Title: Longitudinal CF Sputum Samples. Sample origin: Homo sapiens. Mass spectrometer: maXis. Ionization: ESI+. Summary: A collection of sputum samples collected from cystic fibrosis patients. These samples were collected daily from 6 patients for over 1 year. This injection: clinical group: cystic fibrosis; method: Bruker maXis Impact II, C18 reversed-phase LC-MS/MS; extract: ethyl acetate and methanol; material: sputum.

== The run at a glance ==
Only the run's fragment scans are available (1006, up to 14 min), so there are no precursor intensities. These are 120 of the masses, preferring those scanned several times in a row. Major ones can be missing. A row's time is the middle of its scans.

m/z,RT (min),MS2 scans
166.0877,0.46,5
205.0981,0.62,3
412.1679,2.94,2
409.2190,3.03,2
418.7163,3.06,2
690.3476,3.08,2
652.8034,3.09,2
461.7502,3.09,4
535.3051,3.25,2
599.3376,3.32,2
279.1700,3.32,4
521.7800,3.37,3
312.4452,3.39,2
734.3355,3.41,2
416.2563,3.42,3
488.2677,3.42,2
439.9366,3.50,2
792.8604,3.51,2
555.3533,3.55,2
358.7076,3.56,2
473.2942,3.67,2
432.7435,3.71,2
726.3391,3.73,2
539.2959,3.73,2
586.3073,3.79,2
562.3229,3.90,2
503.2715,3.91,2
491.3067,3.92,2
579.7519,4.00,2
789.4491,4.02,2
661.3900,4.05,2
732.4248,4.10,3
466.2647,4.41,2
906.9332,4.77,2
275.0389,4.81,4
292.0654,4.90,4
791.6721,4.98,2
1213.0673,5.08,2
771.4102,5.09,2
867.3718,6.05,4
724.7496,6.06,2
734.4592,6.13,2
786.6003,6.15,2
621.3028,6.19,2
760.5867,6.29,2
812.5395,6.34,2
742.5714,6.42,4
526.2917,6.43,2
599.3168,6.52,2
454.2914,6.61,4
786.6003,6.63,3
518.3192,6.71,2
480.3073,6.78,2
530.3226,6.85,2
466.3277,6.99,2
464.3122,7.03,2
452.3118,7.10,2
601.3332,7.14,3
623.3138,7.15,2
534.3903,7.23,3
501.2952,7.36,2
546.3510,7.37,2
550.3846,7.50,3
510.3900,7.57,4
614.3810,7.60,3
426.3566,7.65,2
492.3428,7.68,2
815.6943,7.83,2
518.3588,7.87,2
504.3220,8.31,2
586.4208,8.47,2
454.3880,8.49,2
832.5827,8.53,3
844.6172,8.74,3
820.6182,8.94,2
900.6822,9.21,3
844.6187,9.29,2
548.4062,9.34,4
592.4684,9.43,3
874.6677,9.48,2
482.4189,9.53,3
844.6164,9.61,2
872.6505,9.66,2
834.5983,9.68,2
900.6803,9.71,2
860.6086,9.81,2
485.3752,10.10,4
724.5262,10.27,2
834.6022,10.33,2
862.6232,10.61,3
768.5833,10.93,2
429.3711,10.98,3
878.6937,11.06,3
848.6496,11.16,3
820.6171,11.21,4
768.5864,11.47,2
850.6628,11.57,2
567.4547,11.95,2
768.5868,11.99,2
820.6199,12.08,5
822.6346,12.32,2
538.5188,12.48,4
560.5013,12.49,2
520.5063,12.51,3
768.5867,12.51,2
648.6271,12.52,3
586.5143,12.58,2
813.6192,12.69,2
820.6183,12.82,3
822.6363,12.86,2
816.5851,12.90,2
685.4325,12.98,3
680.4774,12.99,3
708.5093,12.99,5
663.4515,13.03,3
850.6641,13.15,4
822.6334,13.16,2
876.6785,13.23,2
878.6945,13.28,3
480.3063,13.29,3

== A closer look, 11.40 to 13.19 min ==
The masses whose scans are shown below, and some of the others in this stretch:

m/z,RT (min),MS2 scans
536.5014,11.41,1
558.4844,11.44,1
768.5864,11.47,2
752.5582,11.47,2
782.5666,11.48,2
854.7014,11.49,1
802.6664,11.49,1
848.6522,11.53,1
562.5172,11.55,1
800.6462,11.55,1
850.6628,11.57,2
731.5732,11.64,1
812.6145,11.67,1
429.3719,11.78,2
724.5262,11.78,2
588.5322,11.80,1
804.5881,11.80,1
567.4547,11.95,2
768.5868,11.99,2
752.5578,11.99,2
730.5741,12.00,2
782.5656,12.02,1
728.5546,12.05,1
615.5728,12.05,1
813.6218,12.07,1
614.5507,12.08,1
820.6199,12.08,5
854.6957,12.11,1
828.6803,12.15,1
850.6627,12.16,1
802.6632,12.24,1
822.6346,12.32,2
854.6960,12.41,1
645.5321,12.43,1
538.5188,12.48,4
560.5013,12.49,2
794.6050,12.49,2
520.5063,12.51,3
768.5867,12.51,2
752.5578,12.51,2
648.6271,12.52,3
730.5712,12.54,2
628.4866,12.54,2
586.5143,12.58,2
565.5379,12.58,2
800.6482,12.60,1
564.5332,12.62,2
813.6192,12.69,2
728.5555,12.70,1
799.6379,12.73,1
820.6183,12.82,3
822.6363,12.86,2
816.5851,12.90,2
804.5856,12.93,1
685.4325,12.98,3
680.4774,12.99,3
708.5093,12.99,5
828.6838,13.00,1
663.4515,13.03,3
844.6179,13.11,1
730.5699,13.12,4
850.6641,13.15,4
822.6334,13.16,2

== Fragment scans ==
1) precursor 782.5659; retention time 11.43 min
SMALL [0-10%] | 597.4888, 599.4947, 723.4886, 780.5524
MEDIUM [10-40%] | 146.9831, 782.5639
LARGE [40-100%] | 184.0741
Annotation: [M+Na]+ of C42H82NO8P. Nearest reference: PC 34:1; the fit is partial. Only the total of carbons and double bonds is known.
Fragment ions: m/z 782.5639 C42H82NNaO8P+ precursor; m/z 723.4886 C39H73NaO8P+ (loss of C3H9N); m/z 146.9831 C4H4O4P+

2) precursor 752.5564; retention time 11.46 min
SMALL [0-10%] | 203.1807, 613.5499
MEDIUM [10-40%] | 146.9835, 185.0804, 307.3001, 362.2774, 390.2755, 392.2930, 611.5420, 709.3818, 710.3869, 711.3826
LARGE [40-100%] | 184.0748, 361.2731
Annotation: Ion formula C43H79NO7P+; adduct and structure open. Class: Glycerophospholipids.
Fragment ions: m/z 611.5420 C41H71O3+; m/z 390.2755 C20H41NO4P+; m/z 361.2731 C23H37O3+; m/z 307.3001 C21H39O+; m/z 203.1807 C15H23+; m/z 146.9835 C4H4O4P+

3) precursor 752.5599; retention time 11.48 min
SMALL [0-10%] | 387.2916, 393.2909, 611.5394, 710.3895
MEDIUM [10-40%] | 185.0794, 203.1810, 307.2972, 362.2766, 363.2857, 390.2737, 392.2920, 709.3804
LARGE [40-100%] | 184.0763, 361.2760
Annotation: Ion formula C43H79NO7P+; adduct and structure open. Class: Glycerophospholipids.
Fragment ions: m/z 611.5394 C41H71O3+; m/z 390.2737 C24H38O4+•; m/z 387.2916 C25H39O3+; m/z 361.2760 C23H37O3+; m/z 203.1810 C15H23+

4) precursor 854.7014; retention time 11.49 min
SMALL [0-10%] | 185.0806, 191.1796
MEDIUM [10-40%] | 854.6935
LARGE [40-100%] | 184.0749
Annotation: ether phosphatidylcholine; PC O-42:3; C50H96NO7P; [M+H]+. Sum composition; the individual chains are not resolved.
Fragment ions: m/z 854.6935 C50H97NO7P+ precursor; m/z 191.1796 C14H23+

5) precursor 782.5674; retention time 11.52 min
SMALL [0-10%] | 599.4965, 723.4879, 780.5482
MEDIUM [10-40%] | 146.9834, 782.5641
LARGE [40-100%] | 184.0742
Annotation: Level 3: C42H82NO8P | [M+Na]+ | PC 34:1 or isomer. Only the total of carbons and double bonds is known. Class: phosphatidylcholine.
Fragment ions: m/z 782.5641 C42H82NNaO8P+ precursor; m/z 146.9834 C4H4O4P+

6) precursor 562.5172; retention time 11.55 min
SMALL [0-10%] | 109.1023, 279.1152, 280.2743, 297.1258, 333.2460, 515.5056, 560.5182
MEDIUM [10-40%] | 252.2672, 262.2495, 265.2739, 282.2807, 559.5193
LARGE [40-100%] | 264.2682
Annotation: Lipid: Cer 18:1;O2/18:2 (C36H67NO3, [M+H]+). Double-bond positions are not determined.
Fragment ions: m/z 282.2807 C18H36NO+; m/z 264.2682 C18H34N+; m/z 252.2672 C17H34N+; m/z 109.1023 C8H13+

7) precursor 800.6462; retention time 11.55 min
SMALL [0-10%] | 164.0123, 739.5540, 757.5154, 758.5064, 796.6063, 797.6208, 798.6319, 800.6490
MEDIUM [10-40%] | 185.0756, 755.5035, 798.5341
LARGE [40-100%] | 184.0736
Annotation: [M+H]+ of PC O-38:2, C46H90NO7P (rule-based lipid annotation). Only the total of carbons and double bonds is known.

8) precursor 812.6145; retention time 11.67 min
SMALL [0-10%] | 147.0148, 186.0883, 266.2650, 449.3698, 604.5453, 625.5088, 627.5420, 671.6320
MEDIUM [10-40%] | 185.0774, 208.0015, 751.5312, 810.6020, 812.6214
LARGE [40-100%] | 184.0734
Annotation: Fragments are those of a phosphatidylcholine. Mass fits PC 38:3, C46H86NO8P, as [M+H]+.
Fragment ions: m/z 812.6214 C46H87NO8P+ precursor; m/z 671.6320 C45H83O3+; m/z 604.5453 C35H75NO4P+; m/z 186.0883 C5H17NO4P+

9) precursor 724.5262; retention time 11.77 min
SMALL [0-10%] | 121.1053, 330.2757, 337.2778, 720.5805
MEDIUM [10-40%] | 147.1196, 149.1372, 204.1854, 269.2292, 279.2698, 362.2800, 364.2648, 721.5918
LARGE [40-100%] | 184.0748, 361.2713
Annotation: Ion formula C41H75NO7P+; adduct and structure open. Class: Glycerophospholipids.
Fragment ions: m/z 364.2648 C25H34NO+; m/z 362.2800 C19H41NO3P+; m/z 361.2713 C23H37O3+; m/z 279.2698 C19H35O+

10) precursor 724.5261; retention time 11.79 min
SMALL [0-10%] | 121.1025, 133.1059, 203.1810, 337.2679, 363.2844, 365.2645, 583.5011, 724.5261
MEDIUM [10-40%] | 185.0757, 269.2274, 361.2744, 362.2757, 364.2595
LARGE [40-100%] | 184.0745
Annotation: Ion formula C41H75NO7P+; adduct and structure open.
Fragment ions: m/z 724.5261 C41H75NO7P+ precursor; m/z 364.2595 C18H39NO4P+; m/z 361.2744 C23H37O3+; m/z 269.2274 C20H29+; m/z 203.1810 C15H23+; m/z 121.1025 C9H13+

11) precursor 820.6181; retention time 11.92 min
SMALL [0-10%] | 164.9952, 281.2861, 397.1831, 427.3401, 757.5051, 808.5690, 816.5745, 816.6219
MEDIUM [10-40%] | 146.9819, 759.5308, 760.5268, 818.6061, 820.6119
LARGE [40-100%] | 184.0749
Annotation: Ion C48H87NO7P+, likely [M+H]+ of C48H86NO7P; structure open. Class: Glycerophospholipids.
Fragment ions: m/z 281.2861 C19H37O+; m/z 164.9952 C4H6O5P+

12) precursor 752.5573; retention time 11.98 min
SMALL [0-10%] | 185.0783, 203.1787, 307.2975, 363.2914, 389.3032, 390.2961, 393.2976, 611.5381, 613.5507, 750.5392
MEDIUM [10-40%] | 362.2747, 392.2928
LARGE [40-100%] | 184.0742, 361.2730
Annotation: Ion formula C43H79NO7P+; adduct and structure open. Class: Glycerophospholipids.
Fragment ions: m/z 611.5381 C41H71O3+; m/z 389.3032 C25H41O3+; m/z 363.2914 C23H39O3+; m/z 361.2730 C23H37O3+; m/z 307.2975 C21H39O+; m/z 203.1787 C15H23+

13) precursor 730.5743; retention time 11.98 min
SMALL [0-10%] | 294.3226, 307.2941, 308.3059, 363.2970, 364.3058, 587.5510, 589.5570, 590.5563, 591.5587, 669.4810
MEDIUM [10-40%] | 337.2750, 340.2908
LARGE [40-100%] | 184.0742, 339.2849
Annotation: Ion formula C41H81NO7P+; adduct and structure open. Class: Glycerophospholipids.
Fragment ions: m/z 589.5570 C39H73O3+; m/z 587.5510 C36H76O3P+; m/z 337.2750 C21H37O3+

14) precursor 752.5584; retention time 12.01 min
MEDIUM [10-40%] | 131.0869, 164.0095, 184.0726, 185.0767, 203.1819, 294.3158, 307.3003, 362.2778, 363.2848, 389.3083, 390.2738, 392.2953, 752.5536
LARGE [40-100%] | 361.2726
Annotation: Ion formula C43H79NO7P+; adduct and structure open. Class: Glycerophospholipids.
Fragment ions: m/z 752.5536 C43H79NO7P+ precursor; m/z 390.2738 C24H38O4+•; m/z 361.2726 C23H37O3+; m/z 307.3003 C21H39O+; m/z 294.3158 C20H40N+

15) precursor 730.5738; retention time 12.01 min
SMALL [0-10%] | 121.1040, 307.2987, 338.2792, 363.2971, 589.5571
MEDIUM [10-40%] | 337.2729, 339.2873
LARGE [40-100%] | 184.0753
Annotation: Ion formula C41H81NO7P+; adduct and structure open.
Fragment ions: m/z 589.5571 C39H73O3+; m/z 339.2873 C21H39O3+; m/z 337.2729 C21H37O3+; m/z 307.2987 C21H39O+

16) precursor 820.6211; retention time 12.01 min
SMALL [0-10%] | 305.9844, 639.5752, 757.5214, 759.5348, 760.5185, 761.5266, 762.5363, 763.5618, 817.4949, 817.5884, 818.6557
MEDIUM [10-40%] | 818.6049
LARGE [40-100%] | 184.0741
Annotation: ether phosphatidylcholine; PC O-40:6; C48H86NO7P; [M+H]+. Only the total of carbons and double bonds is known.
Fragment ions: m/z 763.5618 C45H80O7P+ (loss of C3H7N)

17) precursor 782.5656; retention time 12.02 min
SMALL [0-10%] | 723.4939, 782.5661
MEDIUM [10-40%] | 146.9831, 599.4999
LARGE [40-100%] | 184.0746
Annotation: Ion formula C42H82NNaO8P+; adduct and structure open.
Fragment ions: m/z 782.5661 C42H82NNaO8P+ precursor; m/z 723.4939 C39H73NaO8P+ (loss of C3H9N)

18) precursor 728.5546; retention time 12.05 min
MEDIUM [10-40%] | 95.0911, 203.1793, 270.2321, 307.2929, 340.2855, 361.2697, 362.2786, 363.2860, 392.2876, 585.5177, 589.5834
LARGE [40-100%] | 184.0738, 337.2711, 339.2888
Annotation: Ion formula C41H79NO7P+; adduct and structure open. Class: Glycerophospholipids. A better scan would help confirm this.
Fragment ions: m/z 340.2855 C20H38NO3+; m/z 339.2888 C21H39O3+; m/z 203.1793 C15H23+

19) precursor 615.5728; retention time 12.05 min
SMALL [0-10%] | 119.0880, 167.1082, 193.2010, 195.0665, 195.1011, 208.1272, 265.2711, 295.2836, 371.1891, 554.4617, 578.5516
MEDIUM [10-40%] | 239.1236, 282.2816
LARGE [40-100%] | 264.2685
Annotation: Best ion formula, uncertain: C38H76N2NaO2+. This ion alone may not settle the call.
Fragment ions: m/z 264.2685 C18H34N+

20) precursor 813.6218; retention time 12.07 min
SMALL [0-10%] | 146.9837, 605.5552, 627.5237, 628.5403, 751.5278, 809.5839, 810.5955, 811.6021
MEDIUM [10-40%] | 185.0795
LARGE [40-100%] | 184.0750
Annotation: Tentatively the lipid PC 38:3 (C46H86NO8P, [M+H]+). What was isolated is the M+1 isotope of that ion.

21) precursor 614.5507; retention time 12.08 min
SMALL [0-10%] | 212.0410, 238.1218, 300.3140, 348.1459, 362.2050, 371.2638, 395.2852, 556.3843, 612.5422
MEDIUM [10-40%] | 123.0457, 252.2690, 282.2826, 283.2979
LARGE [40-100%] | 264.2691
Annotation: Lipid Cer 40:5;O2 (C40H71NO3, [M+H]+); chains and positions are not fixed.
Fragment ions: m/z 283.2979 C19H39O+; m/z 264.2691 C18H34N+; m/z 252.2690 C17H34N+

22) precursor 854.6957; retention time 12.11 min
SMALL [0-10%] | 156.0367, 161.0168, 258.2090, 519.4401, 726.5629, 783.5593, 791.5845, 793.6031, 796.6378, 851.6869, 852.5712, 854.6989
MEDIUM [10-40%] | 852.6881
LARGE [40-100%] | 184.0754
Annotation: ether phosphatidylcholine; PC O-42:3; C50H96NO7P; [M+H]+.
Fragment ions: m/z 854.6989 C50H97NO7P+ precursor; m/z 519.4401 C33H59O4+

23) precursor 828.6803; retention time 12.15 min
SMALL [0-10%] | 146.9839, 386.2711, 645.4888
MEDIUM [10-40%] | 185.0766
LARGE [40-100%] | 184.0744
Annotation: Likely the lipid PC O-40:2 (C48H94NO7P, [M+H]+).
Fragment ions: m/z 645.4888 C36H70O7P+; m/z 386.2711 C24H36NO3+; m/z 146.9839 C4H4O4P+

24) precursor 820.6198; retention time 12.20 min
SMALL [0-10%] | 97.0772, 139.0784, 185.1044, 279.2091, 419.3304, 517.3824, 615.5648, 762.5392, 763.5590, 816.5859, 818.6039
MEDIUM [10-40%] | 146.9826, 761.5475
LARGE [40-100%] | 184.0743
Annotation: Best ion formula, uncertain: C48H87NO7P+. Class: Glycerophospholipids.
Fragment ions: m/z 763.5590 C45H80O7P+ (loss of C3H7N); m/z 762.5392 C44H77NO7P+ (loss of C4H10); m/z 761.5475 C45H78O7P+ (loss of C3H9N); m/z 517.3824 C32H54O3P+

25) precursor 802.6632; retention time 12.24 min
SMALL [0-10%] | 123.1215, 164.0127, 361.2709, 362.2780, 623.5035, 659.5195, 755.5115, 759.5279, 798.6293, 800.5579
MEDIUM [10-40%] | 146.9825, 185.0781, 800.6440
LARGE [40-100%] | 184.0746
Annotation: Ion C46H93NO7P+, likely [M+H]+ of C46H92NO7P; structure open.
Fragment ions: m/z 623.5035 C34H72O7P+

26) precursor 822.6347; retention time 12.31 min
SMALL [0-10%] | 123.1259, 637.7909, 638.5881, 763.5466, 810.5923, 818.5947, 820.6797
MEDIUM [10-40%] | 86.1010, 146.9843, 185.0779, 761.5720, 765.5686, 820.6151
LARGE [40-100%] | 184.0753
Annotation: Lipid PC O-40:5 (C48H88NO7P, [M+H]+); chains and positions are not fixed.
Fragment ions: m/z 765.5686 C44H80NO7P+•; m/z 761.5720 C45H80NO6P+•; m/z 638.5881 C43H76NO2+; m/z 146.9843 C4H4O4P+

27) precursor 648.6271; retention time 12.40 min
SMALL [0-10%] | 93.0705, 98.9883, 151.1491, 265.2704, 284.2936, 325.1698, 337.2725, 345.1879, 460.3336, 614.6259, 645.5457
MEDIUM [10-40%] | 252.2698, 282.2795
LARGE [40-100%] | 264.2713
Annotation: Level 3: Cer 18:1;O2/24:1 | C42H81NO3 | [M+H]+.
Fragment ions: m/z 337.2725 C21H37O3+; m/z 284.2936 C18H38NO+; m/z 282.2795 C18H36NO+; m/z 252.2698 C17H34N+; m/z 151.1491 C11H19+; m/z 93.0705 C7H9+

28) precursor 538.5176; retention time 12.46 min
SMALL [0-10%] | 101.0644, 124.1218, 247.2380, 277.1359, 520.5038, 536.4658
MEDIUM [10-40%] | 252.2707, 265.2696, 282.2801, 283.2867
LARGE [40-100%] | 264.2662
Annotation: Lipid: Cer 18:1;O2/16:0 (C34H67NO3, [M+H]+). Double-bond positions are not determined.
Fragment ions: m/z 282.2801 C18H36NO+; m/z 252.2707 C17H34N+

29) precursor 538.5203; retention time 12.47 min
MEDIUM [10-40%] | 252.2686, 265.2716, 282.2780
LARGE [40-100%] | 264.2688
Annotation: [M+H]+ of Cer 18:1;O2/16:0, C34H67NO3 (rule-based lipid annotation).
Fragment ions: m/z 282.2780 C18H36NO+; m/z 264.2688 C18H34N+; m/z 252.2686 C17H34N+

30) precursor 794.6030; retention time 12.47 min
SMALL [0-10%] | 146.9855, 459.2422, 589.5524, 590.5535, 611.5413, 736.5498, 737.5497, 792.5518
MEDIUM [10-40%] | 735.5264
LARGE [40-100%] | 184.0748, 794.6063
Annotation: Likely the lipid PC O-38:5 (C46H84NO7P, [M+H]+).
Fragment ions: m/z 794.6063 C46H85NO7P+ precursor; m/z 737.5497 C43H78O7P+ (loss of C3H7N); m/z 611.5413 C41H71O3+; m/z 590.5535 C38H72NO3+; m/z 589.5524 C39H73O3+; m/z 146.9855 C4H4O4P+

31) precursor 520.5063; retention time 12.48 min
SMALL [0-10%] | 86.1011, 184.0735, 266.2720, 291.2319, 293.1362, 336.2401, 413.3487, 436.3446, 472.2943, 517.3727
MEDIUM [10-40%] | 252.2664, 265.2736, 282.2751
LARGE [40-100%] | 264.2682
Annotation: Elutes with scan 28, and the two masses fit one molecule, C34H67NO3, as [M+H]+ there and [M+H-H2O]+ here. Cer 18:1;O2/16:0, C34H67NO3, [M+H-H2O]+; ceramide by its class-specific fragments. Double-bond positions are not determined.
Fragment ions: m/z 264.2682 C18H34N+

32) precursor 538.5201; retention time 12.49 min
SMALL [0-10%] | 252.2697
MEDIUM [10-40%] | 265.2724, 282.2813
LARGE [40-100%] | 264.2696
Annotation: Level 3: Cer 18:1;O2/16:0 | C34H67NO3 | [M+H]+. Double-bond positions are not determined.
Fragment ions: m/z 282.2813 C18H36NO+; m/z 264.2696 C18H34N+; m/z 252.2697 C17H34N+

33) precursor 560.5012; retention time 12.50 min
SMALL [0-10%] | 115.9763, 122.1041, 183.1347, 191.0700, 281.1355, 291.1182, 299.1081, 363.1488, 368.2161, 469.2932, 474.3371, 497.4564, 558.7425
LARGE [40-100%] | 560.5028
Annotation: Elutes with scan 28, and the two masses fit one molecule, C34H67NO3, as [M+H]+ there and [M+Na]+ here. That would make the ion C34H67NNaO3+.

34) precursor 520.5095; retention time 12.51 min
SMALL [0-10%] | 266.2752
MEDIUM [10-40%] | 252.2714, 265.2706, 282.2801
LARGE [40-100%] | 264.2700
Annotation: Comes out with scan 28, and together they fit one molecule, C34H67NO3, as [M+H]+ there and [M+H-H2O]+ here. Fragments are those of a ceramide. Mass fits Cer 18:1;O2/16:0, C34H67NO3, as [M+H-H2O]+. Double-bond positions are not determined.
Fragment ions: m/z 282.2801 C18H36NO+; m/z 264.2700 C18H34N+

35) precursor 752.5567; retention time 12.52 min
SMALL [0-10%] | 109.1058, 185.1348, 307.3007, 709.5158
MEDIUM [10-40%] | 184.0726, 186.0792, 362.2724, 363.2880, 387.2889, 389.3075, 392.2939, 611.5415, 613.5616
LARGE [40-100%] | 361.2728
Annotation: Ion formula C43H79NO7P+; adduct and structure open. Class: Glycerophospholipids.
Fragment ions: m/z 709.5158 C41H74O7P+ (loss of C2H5N); m/z 611.5415 C41H71O3+; m/z 387.2889 C25H39O3+; m/z 363.2880 C23H39O3+; m/z 361.2728 C23H37O3+; m/z 307.3007 C21H39O+

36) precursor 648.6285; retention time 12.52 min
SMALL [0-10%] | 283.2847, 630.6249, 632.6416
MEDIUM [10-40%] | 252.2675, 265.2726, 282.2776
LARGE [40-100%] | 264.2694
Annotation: [M+H]+ of Cer 18:1;O2/24:1, C42H81NO3 (rule-based lipid annotation). Double-bond positions are not determined.
Fragment ions: m/z 282.2776 C18H36NO+; m/z 264.2694 C18H34N+; m/z 252.2675 C17H34N+

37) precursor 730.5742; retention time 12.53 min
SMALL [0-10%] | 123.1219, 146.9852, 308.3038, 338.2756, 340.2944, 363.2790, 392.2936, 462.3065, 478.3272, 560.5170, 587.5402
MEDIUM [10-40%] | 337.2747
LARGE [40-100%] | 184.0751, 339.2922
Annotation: Ion formula C41H81NO7P+; adduct and structure open. Class: Glycerophospholipids.
Fragment ions: m/z 587.5402 C39H71O3+; m/z 478.3272 C24H49NO6P+; m/z 337.2747 C21H37O3+; m/z 146.9852 C4H4O4P+

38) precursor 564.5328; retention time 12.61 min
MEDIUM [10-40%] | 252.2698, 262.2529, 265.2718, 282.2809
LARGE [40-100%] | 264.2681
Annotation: ceramide; Cer 18:1;O2/18:1; C36H69NO3; [M+H]+.
Fragment ions: m/z 282.2809 C18H36NO+; m/z 264.2681 C18H34N+; m/z 262.2529 C18H32N+; m/z 252.2698 C17H34N+

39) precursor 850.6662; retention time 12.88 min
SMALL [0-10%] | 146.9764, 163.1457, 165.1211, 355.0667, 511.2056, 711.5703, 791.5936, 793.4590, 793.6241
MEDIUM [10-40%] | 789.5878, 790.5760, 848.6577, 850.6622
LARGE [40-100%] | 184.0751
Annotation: Lipid PC O-42:5 (C50H92NO7P, [M+H]+); chains and positions are not fixed.
Fragment ions: m/z 791.5936 C47H84O7P+ (loss of C3H9N); m/z 711.5703 C42H80O6P+

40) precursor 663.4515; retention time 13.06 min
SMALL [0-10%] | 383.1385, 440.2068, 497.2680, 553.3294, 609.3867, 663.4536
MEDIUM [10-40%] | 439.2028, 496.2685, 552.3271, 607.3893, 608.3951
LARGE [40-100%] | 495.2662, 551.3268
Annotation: [M+H]+ of Tris(2,4-di-tert-butylphenyl)phosphate (C42H63O4P); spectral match. CC(C)(C)c1ccc(OP(=O)(Oc2ccc(C(C)(C)C)cc2C(C)(C)C)Oc2ccc(C(C)(C)C)cc2C(C)(C)C)c(C(C)(C)C)c1.
Fragment ions: m/z 663.4536 C42H64O4P+ precursor; m/z 607.3893 C38H56O4P+ (loss of C4H8); m/z 551.3268 C34H48O4P+; m/z 495.2662 C30H40O4P+; m/z 439.2028 C26H32O4P+; m/z 383.1385 C22H24O4P+

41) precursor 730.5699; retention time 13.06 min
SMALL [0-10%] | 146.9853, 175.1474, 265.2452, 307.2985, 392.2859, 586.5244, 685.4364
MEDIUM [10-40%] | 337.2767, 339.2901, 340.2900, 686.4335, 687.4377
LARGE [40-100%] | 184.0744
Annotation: Ion formula C41H81NO7P+; adduct and structure open. Class: Glycerophospholipids.
Fragment ions: m/z 339.2901 C21H39O3+; m/z 307.2985 C21H39O+; m/z 175.1474 C13H19+; m/z 146.9853 C4H4O4P+

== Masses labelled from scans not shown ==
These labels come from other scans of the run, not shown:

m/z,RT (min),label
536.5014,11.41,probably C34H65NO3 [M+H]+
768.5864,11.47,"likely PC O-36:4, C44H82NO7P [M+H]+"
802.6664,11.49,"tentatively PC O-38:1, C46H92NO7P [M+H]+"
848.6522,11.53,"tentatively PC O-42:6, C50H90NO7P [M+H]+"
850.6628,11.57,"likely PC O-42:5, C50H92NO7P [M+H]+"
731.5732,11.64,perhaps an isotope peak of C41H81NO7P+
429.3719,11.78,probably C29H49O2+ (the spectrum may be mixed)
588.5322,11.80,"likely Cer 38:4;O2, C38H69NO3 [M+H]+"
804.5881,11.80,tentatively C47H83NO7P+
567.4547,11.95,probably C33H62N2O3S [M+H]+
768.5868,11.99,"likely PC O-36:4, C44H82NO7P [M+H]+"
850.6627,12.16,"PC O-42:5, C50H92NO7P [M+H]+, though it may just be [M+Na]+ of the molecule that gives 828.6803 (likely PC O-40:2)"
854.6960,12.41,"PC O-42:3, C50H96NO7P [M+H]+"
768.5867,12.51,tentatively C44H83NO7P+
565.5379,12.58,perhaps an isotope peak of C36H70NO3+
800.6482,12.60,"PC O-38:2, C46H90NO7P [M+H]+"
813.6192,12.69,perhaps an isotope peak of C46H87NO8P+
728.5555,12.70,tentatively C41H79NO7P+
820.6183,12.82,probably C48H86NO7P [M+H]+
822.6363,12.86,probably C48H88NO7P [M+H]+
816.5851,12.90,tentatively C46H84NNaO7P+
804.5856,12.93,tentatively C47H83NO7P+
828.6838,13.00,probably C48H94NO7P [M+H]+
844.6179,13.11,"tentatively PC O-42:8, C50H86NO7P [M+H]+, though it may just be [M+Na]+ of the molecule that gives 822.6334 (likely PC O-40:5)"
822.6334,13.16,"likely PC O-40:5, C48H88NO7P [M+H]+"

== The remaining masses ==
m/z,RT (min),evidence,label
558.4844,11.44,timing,probably [M+Na]+ of the molecule that gives 536.5014 (C34H65NO3)
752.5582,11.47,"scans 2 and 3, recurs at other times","C43H79NO7P+ (perhaps background, or a peak's tail)"
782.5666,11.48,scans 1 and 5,"tentatively PC 34:1 or an isomer, C42H82NO8P [M+Na]+"
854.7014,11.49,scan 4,"PC O-42:3, C50H96NO7P [M+H]+"
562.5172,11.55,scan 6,"Cer 18:1;O2/18:2, C36H67NO3 [M+H]+"
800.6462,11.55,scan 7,"PC O-38:2, C46H90NO7P [M+H]+"
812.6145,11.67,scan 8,"PC 38:3, C46H86NO8P [M+H]+"
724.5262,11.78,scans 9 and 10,C41H75NO7P+
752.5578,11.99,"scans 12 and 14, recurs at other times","C43H79NO7P+ (perhaps background, or a peak's tail)"
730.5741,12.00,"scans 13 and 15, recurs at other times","C41H81NO7P+ (perhaps background, or a peak's tail)"
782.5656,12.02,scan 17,C42H82NNaO8P+
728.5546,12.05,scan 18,probably C41H79NO7P+
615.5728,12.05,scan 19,tentatively C38H76N2NaO2+
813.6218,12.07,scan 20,perhaps an isotope peak of C46H87NO8P+
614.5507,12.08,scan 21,"Cer 40:5;O2, C40H71NO3 [M+H]+"
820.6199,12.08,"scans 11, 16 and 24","PC O-40:6, C48H86NO7P [M+H]+"
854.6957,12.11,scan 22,"PC O-42:3, C50H96NO7P [M+H]+"
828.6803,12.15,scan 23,"likely PC O-40:2, C48H94NO7P [M+H]+"
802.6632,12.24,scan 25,probably C46H92NO7P [M+H]+
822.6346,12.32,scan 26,"PC O-40:5, C48H88NO7P [M+H]+"
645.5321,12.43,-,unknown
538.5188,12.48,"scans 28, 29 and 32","Cer 18:1;O2/16:0, C34H67NO3 [M+H]+"
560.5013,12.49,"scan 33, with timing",probably [M+Na]+ of the molecule that gives 538.5188 (Cer 18:1;O2/16:0)
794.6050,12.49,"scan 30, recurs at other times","likely PC O-38:5, C46H84NO7P [M+H]+ (perhaps background, or a peak's tail)"
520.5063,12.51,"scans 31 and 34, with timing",probably [M+H-H2O]+ of the molecule that gives 538.5188 (Cer 18:1;O2/16:0)
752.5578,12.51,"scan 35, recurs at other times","C43H79NO7P+ (perhaps background, or a peak's tail)"
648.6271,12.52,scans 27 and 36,"Cer 18:1;O2/24:1, C42H81NO3 [M+H]+"
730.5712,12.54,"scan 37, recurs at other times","C41H81NO7P+ (perhaps background, or a peak's tail)"
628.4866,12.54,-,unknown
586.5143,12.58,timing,probably [M+Na]+ of the molecule that gives 564.5332 (Cer 18:1;O2/18:1)
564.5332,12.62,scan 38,"Cer 18:1;O2/18:1, C36H69NO3 [M+H]+"
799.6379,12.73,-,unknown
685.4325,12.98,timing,"probably [M+Na]+ of the molecule that gives 663.4515 (putatively Tris(2,4-di-tert-butylphenyl)phosphate), usually a lab contaminant"
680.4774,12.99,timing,"probably [M+NH4]+ of the molecule that gives 663.4515 (putatively Tris(2,4-di-tert-butylphenyl)phosphate), usually a lab contaminant"
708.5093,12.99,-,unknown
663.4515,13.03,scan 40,"putatively Tris(2,4-di-tert-butylphenyl)phosphate, C42H63O4P [M+H]+, usually a lab contaminant"
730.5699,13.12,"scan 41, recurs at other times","C41H81NO7P+ (perhaps background, or a peak's tail)"
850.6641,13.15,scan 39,"PC O-42:5, C50H92NO7P [M+H]+"

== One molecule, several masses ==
- At 11.41 min, 2 masses probably come from one molecule, C34H65NO3: 536.5014 [M+H]+ and 558.4844 [M+Na]+.
- At 12.48 min, 3 masses probably come from one molecule, Cer 18:1;O2/16:0 (C34H67NO3): 538.5188 [M+H]+, 560.5013 [M+Na]+ and 520.5063 [M+H-H2O]+.
- At 12.62 min, 2 masses probably come from one molecule, Cer 18:1;O2/18:1 (C36H69NO3): 564.5332 [M+H]+ and 586.5143 [M+Na]+.
- At 13.03 min, 3 masses probably come from one molecule, putatively Tris(2,4-di-tert-butylphenyl)phosphate (C42H63O4P), usually a lab contaminant: 663.4515 [M+H]+, 685.4325 [M+Na]+ and 680.4774 [M+NH4]+.